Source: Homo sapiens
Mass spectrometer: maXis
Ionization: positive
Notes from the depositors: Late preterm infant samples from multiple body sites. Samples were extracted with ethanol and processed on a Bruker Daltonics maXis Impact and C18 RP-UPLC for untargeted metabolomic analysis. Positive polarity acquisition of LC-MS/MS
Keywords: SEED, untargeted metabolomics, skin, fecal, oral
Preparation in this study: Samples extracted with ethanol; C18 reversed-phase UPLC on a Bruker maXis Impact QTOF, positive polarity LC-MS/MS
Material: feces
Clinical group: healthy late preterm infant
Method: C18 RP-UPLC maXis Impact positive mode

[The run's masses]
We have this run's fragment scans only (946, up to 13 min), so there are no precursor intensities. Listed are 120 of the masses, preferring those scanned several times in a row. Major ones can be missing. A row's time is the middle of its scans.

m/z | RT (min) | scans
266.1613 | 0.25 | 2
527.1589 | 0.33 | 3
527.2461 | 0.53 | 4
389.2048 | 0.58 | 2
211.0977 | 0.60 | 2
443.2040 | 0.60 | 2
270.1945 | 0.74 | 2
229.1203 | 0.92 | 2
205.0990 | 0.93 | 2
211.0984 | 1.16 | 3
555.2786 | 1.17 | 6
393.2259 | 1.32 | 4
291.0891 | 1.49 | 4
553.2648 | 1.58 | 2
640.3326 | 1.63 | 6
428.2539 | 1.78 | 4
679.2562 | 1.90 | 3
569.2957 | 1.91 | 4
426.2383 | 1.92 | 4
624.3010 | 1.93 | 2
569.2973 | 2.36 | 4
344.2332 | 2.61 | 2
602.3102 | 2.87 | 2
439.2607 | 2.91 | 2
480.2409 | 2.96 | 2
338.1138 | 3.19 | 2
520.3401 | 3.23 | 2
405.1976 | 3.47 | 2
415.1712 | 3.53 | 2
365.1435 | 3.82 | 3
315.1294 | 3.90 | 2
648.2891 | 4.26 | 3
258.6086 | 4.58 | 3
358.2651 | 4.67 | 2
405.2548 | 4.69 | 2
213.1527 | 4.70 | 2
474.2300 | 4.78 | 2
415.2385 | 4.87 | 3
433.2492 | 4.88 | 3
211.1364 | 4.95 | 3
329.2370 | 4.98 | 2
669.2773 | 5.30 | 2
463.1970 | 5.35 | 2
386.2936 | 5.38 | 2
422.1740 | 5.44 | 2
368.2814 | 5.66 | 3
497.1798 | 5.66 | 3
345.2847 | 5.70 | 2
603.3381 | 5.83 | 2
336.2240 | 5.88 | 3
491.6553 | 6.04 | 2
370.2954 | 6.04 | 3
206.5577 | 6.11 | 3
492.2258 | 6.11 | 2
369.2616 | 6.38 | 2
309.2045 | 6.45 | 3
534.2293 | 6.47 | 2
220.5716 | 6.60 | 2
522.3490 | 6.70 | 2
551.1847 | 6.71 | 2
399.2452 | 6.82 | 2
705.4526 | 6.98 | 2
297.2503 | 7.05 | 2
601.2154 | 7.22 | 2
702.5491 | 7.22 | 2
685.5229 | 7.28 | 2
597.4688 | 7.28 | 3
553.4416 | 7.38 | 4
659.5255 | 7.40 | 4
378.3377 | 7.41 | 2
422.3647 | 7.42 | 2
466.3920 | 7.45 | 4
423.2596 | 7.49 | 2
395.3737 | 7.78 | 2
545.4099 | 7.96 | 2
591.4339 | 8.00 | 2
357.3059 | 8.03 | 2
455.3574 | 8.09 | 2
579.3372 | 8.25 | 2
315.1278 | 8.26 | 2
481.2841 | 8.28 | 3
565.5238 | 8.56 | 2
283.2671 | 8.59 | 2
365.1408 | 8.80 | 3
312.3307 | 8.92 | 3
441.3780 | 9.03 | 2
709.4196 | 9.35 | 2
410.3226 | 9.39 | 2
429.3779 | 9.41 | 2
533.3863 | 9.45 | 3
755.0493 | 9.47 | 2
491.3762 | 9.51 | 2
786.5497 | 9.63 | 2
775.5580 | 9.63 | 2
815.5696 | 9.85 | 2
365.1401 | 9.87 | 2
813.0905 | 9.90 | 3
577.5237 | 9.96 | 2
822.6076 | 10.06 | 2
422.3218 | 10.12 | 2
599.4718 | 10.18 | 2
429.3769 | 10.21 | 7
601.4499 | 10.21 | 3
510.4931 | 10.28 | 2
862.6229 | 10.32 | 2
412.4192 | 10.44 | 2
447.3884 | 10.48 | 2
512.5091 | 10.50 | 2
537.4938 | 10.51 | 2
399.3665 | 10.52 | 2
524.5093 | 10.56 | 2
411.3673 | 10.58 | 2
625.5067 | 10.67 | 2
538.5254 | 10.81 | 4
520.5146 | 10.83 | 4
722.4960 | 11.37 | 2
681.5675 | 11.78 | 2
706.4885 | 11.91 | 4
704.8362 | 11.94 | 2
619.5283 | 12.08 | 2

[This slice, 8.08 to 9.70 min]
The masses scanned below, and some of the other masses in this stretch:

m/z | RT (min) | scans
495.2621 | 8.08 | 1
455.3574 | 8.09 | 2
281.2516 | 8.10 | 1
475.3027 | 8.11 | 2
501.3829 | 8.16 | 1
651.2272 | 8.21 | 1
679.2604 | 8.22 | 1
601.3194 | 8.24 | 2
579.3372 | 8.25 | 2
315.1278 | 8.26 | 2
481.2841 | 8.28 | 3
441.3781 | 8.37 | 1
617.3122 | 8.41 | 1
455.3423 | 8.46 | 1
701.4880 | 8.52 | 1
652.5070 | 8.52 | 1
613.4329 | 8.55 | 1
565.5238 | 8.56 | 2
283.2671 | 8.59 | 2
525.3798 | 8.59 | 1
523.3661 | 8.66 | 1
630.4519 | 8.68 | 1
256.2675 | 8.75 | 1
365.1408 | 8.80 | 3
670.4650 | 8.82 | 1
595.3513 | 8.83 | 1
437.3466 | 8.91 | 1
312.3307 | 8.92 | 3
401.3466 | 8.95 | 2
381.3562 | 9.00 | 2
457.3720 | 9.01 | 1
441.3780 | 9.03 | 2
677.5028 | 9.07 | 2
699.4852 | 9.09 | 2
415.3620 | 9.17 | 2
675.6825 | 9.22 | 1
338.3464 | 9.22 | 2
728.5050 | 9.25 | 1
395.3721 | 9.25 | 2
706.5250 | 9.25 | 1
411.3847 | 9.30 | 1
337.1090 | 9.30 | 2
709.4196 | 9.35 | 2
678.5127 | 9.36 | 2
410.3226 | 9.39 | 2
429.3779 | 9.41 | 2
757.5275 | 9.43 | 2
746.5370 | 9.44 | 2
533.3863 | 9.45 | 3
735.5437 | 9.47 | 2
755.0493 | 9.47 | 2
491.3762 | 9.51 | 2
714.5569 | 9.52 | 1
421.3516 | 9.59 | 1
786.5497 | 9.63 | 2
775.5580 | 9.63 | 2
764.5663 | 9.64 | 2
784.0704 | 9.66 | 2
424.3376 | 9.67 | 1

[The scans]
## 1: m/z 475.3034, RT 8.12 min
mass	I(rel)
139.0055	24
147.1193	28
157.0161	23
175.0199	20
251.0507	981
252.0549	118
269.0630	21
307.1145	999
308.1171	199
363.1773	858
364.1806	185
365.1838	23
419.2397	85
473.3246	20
The ion is C28H44O4P+. A better scan would help confirm this. Some main peaks are unassigned, so the spectrum may be mixed.

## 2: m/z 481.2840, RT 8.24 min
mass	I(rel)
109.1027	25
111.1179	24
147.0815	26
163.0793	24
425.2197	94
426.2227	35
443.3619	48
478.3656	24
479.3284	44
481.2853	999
Tentative composition C32H37N2O2+. A better scan would help confirm this.

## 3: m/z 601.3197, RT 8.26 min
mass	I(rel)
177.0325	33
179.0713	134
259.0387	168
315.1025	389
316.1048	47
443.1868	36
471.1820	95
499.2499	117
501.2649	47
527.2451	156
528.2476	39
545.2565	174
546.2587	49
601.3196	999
Tentative composition C28H51NaO10P+. A better scan would help confirm this.

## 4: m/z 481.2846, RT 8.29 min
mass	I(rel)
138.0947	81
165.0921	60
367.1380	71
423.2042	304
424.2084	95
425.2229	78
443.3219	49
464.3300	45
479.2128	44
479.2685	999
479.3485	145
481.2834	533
Tentative composition C32H37N2O2+. A better scan would help confirm this.

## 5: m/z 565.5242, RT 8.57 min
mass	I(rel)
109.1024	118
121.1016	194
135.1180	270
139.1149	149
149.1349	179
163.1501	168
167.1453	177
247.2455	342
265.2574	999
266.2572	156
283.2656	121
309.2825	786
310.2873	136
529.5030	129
The ion is C36H69O4+. Estimated probability 1.00.
Assigned peaks: m/z 109.1024 C8H13+; m/z 121.1016 C9H13+; m/z 135.1180 C10H15+; m/z 163.1501 C12H19+; m/z 167.1453 C11H19O+; m/z 283.2656 C18H35O2+; m/z 309.2825 C20H37O2+; m/z 529.5030 C36H65O2+

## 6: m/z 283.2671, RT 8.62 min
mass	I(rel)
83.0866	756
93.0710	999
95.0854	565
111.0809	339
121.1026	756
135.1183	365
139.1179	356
Tentative composition C18H35O2+. A better scan would help confirm this. Estimated probability 0.69.
Assigned peaks: m/z 83.0866 C6H11+; m/z 93.0710 C7H9+; m/z 95.0854 C7H11+; m/z 111.0809 C7H11O+; m/z 121.1026 C9H13+; m/z 135.1183 C10H15+

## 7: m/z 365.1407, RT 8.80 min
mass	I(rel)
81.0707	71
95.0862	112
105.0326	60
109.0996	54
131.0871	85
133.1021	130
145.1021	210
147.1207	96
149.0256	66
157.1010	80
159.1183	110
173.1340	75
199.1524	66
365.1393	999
Tentative composition C22H21O5+. Estimated probability 0.64.
Assigned peaks: m/z 81.0707 C6H9+; m/z 95.0862 C7H11+; m/z 105.0326 C7H5O+; m/z 109.0996 C8H13+; m/z 131.0871 C10H11+; m/z 133.1021 C10H13+; m/z 145.1021 C11H13+; m/z 157.1010 C12H13+; m/z 159.1183 C12H15+; m/z 365.1393 C22H21O5+ (precursor)

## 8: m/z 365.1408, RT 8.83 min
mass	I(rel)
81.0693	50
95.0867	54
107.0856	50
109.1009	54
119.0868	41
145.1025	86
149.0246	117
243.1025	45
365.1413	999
Tentative composition C20H22NaO5+. A better scan would help confirm this. Estimated probability 0.78.
Assigned peaks: m/z 95.0867 C7H11+; m/z 107.0856 C8H11+; m/z 109.1009 C8H13+; m/z 119.0868 C9H11+; m/z 145.1025 C11H13+; m/z 149.0246 C8H5O3+

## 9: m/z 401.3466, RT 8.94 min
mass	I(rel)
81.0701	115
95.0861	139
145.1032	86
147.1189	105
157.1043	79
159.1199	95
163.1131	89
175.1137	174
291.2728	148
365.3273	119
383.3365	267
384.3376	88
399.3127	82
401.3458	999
Likely formula C27H44O2 ([M+H]+, ion C27H45O2+). A better scan would help confirm this. Estimated probability 0.89.
Assigned peaks: m/z 81.0701 C6H9+; m/z 95.0861 C7H11+; m/z 145.1032 C11H13+; m/z 147.1189 C11H15+; m/z 163.1131 C11H15O+; m/z 175.1137 C12H15O+; m/z 401.3458 C27H45O2+ (precursor)
Possible structures for C27H44O2 [M+H]+ (probability): 7-Oxocholesterol, CC(C)CCCC(C)C1CCC2C3C(=O)C=C4CC(O)CCC4(C)C3CCC12C (0.34); alfacalcidol, C=C1C(=CC=C2CCCC3(C)C2CCC3C(C)CCCC(C)C)CC(O)CC1O (0.06); CC(C)CCCC(C)C1CC(O)C2C3CC=C4CC(=O)CCC4(C)C3CCC12C (0.06); CC(C)CCCC(C)C1CCC2C3C(=O)C=C4CCCC(O)C4(C)C3CCC12C (0.05); other (0.49)

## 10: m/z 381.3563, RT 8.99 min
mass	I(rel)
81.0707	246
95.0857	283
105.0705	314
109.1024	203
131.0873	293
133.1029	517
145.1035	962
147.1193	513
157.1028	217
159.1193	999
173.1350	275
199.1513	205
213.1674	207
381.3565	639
Likely formula C28H48O2 ([M+H-2H2O]+, ion C28H45+). Estimated probability 0.72.
Assigned peaks: m/z 81.0707 C6H9+; m/z 95.0857 C7H11+; m/z 105.0705 C8H9+; m/z 109.1024 C8H13+; m/z 131.0873 C10H11+; m/z 133.1029 C10H13+; m/z 157.1028 C12H13+; m/z 381.3565 C28H45+ (precursor)

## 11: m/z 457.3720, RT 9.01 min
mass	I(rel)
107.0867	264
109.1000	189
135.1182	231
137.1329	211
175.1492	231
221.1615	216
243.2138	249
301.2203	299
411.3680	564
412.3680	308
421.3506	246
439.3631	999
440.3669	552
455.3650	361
Tentative composition C30H49O3+. A better scan would help confirm this. Estimated probability 0.84.
Assigned peaks: m/z 107.0867 C8H11+; m/z 109.1000 C8H13+; m/z 135.1182 C10H15+; m/z 137.1329 C10H17+; m/z 175.1492 C13H19+; m/z 243.2138 C18H27+; m/z 301.2203 C20H29O2+; m/z 421.3506 C30H45O+; m/z 439.3631 C30H47O2+

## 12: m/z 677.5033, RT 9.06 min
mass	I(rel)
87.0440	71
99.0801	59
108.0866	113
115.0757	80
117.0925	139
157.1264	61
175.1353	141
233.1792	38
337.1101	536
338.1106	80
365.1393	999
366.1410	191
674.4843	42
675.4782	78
Tentative composition C37H70N2NaO7+. A better scan would help confirm this.

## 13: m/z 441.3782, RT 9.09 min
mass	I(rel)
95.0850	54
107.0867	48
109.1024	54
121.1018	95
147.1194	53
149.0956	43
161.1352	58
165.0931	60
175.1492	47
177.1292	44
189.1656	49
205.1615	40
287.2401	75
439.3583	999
Tentative composition C30H49O2+. A better scan would help confirm this.

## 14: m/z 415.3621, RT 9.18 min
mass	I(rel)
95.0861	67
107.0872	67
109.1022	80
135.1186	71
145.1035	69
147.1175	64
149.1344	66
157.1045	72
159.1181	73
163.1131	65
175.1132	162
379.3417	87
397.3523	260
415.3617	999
Likely formula C28H46O2 ([M+H]+, ion C28H47O2+).

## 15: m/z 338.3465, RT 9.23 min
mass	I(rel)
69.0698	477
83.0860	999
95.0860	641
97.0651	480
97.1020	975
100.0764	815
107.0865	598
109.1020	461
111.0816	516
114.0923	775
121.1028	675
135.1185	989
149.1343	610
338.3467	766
Likely formula C22H43NO ([M+H]+, ion C22H44NO+). Estimated probability 0.97. Class: Fatty Acyls.
Assigned peaks: m/z 69.0698 C5H9+; m/z 83.0860 C6H11+; m/z 95.0860 C7H11+; m/z 97.0651 C6H9O+; m/z 97.1020 C7H13+; m/z 100.0764 C5H10NO+; m/z 107.0865 C8H11+; m/z 109.1020 C8H13+; m/z 111.0816 C7H11O+; m/z 114.0923 C6H12NO+; m/z 121.1028 C9H13+; m/z 135.1185 C10H15+; m/z 149.1343 C11H17+

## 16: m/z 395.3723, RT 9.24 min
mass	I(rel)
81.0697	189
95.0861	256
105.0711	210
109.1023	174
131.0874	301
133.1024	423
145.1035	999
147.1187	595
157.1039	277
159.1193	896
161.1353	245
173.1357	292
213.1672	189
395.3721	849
Tentative composition C29H47+. A better scan would help confirm this.

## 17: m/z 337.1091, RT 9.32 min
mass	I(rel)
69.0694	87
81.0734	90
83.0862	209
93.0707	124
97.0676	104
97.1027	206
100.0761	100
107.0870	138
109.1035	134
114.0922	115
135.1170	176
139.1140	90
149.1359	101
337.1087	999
Tentative composition C18H18NaO5+. A better scan would help confirm this.

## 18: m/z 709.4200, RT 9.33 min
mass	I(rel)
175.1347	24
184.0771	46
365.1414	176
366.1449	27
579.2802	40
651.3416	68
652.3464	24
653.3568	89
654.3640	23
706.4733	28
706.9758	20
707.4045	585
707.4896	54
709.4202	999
Losses from the precursor: C4H8 to 653.3568.

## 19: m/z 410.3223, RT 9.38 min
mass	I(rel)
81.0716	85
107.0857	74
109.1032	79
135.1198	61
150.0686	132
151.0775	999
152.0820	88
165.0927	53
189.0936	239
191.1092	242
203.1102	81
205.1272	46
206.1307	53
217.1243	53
Low-mass fragments fit 109.1032 C8H13+, 81.0716 C6H9+.

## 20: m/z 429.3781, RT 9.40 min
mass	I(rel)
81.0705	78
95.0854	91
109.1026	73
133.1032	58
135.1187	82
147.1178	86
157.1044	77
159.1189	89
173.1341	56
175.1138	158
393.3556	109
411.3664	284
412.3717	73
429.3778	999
[M+H]+ of C29H48O2; a weak lead is CCC(CCC(C)C1CCC2C3C(=O)C=C4CC(O)CCC4(C)C3CCC12C)C(C)C or something close to it. Estimated probability 0.51.
Assigned peaks: m/z 81.0705 C6H9+; m/z 95.0854 C7H11+; m/z 109.1026 C8H13+; m/z 133.1032 C10H13+; m/z 135.1187 C10H15+; m/z 147.1178 C11H15+; m/z 159.1189 C12H15+; m/z 173.1341 C13H17+; m/z 175.1138 C12H15O+; m/z 393.3556 C29H45+; m/z 411.3664 C29H47O+; m/z 429.3778 C29H49O2+ (precursor)
Possible structures for C29H48O2 [M+H]+ (probability): CCC(CCC(C)C1CCC2C3C(=O)C=C4CC(O)CCC4(C)C3CCC12C)C(C)C (0.24); 6alpha-hydroxystigmast-4-en-3-one, CCC(CCC(C)C1CCC2C3CC(O)C4=CC(=O)CCC4(C)C3CCC12C)C(C)C (0.10); CCC(CCC(C)C1CCC2C3C(C=O)=C4CC(O)CCC4(C)C3CCC12C)C(C)C (0.05); other (0.61)

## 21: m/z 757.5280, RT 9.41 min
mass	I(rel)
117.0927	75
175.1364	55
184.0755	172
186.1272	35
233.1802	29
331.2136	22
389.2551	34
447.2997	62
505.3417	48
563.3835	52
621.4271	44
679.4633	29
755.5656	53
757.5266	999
Tentative composition C42H75N2NaO6P+. This ion alone may not settle the call. Estimated probability 0.86.
Assigned peaks: m/z 117.0927 C6H13O2+; m/z 757.5266 C42H75N2NaO6P+ (precursor)

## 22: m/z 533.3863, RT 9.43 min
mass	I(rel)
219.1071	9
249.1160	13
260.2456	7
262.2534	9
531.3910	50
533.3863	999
Tentative composition C30H54NaO6+. This ion alone may not settle the call.

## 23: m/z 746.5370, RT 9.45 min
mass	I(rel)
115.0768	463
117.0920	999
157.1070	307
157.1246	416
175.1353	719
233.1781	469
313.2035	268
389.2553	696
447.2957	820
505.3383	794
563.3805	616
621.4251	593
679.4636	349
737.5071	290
Unassigned.

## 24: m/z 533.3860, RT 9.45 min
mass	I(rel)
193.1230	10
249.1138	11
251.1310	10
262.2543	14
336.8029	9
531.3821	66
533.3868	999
Tentative composition C30H54NaO6+. This ion alone may not settle the call.

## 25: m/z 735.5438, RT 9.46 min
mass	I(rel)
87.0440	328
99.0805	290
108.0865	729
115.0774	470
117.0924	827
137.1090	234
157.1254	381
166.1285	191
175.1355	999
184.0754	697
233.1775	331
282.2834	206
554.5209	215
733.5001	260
Tentative composition C42H76N2O6P+. A better scan would help confirm this. Estimated probability 0.86.
Assigned peaks: m/z 87.0440 C4H7O2+; m/z 99.0805 C6H11O+; m/z 115.0774 C6H11O2+; m/z 117.0924 C6H13O2+

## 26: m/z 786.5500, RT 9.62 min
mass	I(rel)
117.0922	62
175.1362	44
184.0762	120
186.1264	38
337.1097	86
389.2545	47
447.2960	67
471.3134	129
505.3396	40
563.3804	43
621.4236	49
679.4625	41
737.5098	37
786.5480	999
Tentative composition C44H78NNaO7P+. This ion alone may not settle the call. Estimated probability 0.74.
Assigned peaks: m/z 117.0922 C6H13O2+; m/z 184.0762 C12H10NO+; m/z 786.5480 C44H78NNaO7P+ (precursor)

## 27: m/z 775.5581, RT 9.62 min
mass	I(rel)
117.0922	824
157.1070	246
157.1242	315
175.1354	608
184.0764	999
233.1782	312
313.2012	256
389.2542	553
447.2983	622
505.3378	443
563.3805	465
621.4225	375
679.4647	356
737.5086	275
Low-mass fragments fit 157.1242 C9H17O2+.

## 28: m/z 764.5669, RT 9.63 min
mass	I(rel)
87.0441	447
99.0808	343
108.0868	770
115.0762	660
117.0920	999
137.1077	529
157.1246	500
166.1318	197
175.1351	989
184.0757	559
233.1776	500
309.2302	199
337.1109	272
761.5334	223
Tentatively the lipid PC O-36:6 (C44H78NO7P, [M+H]+). A better scan would help confirm this. Estimated probability 0.60.
Assigned peaks: m/z 87.0441 C4H7O2+; m/z 99.0808 C6H11O+; m/z 115.0762 C6H11O2+; m/z 117.0920 C6H13O2+

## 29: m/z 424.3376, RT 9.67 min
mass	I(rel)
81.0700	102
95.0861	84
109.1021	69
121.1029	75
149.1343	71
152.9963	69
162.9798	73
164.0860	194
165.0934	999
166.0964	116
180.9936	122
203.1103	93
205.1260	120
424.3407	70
Low-mass fragments fit 149.1343 C11H17+, 121.1029 C9H13+, 109.1021 C8H13+.

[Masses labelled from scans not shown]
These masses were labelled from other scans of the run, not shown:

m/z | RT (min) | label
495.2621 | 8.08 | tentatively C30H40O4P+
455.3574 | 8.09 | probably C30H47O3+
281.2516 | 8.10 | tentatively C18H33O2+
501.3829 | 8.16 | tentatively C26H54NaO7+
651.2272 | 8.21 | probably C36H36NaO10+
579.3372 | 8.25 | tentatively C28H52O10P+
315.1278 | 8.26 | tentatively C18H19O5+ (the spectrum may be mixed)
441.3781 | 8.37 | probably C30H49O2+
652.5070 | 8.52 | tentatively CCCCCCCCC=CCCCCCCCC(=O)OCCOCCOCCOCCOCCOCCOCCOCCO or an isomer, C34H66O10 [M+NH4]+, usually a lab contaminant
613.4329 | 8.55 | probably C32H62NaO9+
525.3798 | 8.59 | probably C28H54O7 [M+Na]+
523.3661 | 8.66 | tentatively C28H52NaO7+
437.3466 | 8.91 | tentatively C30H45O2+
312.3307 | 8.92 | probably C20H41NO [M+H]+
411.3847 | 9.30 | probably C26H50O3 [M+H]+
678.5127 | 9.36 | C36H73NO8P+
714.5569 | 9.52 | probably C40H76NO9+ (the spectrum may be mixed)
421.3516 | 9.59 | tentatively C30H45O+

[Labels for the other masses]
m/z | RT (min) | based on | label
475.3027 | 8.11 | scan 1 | probably C28H44O4P+ (the spectrum may be mixed)
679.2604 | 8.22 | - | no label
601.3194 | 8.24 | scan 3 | tentatively C28H51NaO10P+
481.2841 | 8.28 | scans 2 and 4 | tentatively C32H37N2O2+
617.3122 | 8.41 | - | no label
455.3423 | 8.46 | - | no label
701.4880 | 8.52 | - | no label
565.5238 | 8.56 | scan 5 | C36H69O4+
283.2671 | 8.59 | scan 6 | tentatively C18H35O2+
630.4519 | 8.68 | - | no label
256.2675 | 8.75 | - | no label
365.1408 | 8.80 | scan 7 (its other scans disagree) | tentatively C22H21O5+
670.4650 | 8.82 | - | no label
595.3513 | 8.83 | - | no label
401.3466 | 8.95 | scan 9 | probably C27H44O2 [M+H]+
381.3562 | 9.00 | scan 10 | probably C28H48O2 [M+H-2H2O]+
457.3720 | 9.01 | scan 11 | tentatively C30H49O3+
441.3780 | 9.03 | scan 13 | tentatively C30H49O2+
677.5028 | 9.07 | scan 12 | tentatively C37H70N2NaO7+
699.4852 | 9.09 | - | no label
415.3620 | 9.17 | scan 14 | probably C28H46O2 [M+H]+
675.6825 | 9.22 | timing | probably [2M+H]+ of the molecule that gives 338.3464 (C22H43NO)
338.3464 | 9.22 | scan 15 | probably C22H43NO [M+H]+
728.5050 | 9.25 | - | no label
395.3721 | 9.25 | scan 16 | tentatively C29H47+
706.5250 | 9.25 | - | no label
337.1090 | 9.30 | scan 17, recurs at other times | tentatively C18H18NaO5+ (perhaps background, or a peak's tail)
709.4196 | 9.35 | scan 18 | no label
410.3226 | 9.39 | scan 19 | no label
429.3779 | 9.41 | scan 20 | tentatively CCC(CCC(C)C1CCC2C3C(=O)C=C4CC(O)CCC4(C)C3CCC12C)C(C)C or an isomer, C29H48O2 [M+H]+
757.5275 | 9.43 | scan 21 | tentatively C42H75N2NaO6P+
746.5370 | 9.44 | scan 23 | no label
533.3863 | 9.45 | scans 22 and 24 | tentatively C30H54NaO6+
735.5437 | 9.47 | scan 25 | tentatively C42H76N2O6P+
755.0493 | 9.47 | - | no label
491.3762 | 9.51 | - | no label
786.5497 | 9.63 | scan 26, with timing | probably [M+Na]+ of the molecule that gives 764.5663 (tentatively PC O-36:6)
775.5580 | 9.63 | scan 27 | no label
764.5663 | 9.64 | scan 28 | tentatively PC O-36:6, C44H78NO7P [M+H]+
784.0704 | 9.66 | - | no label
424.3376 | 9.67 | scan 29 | no label

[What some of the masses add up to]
- At 9.22 min, 2 masses probably come from one molecule, C22H43NO: 338.3464 [M+H]+ and 675.6825 [2M+H]+.
- At 9.64 min, 2 masses probably come from one molecule, tentatively PC O-36:6 (C44H78NO7P): 764.5663 [M+H]+ and 786.5497 [M+Na]+.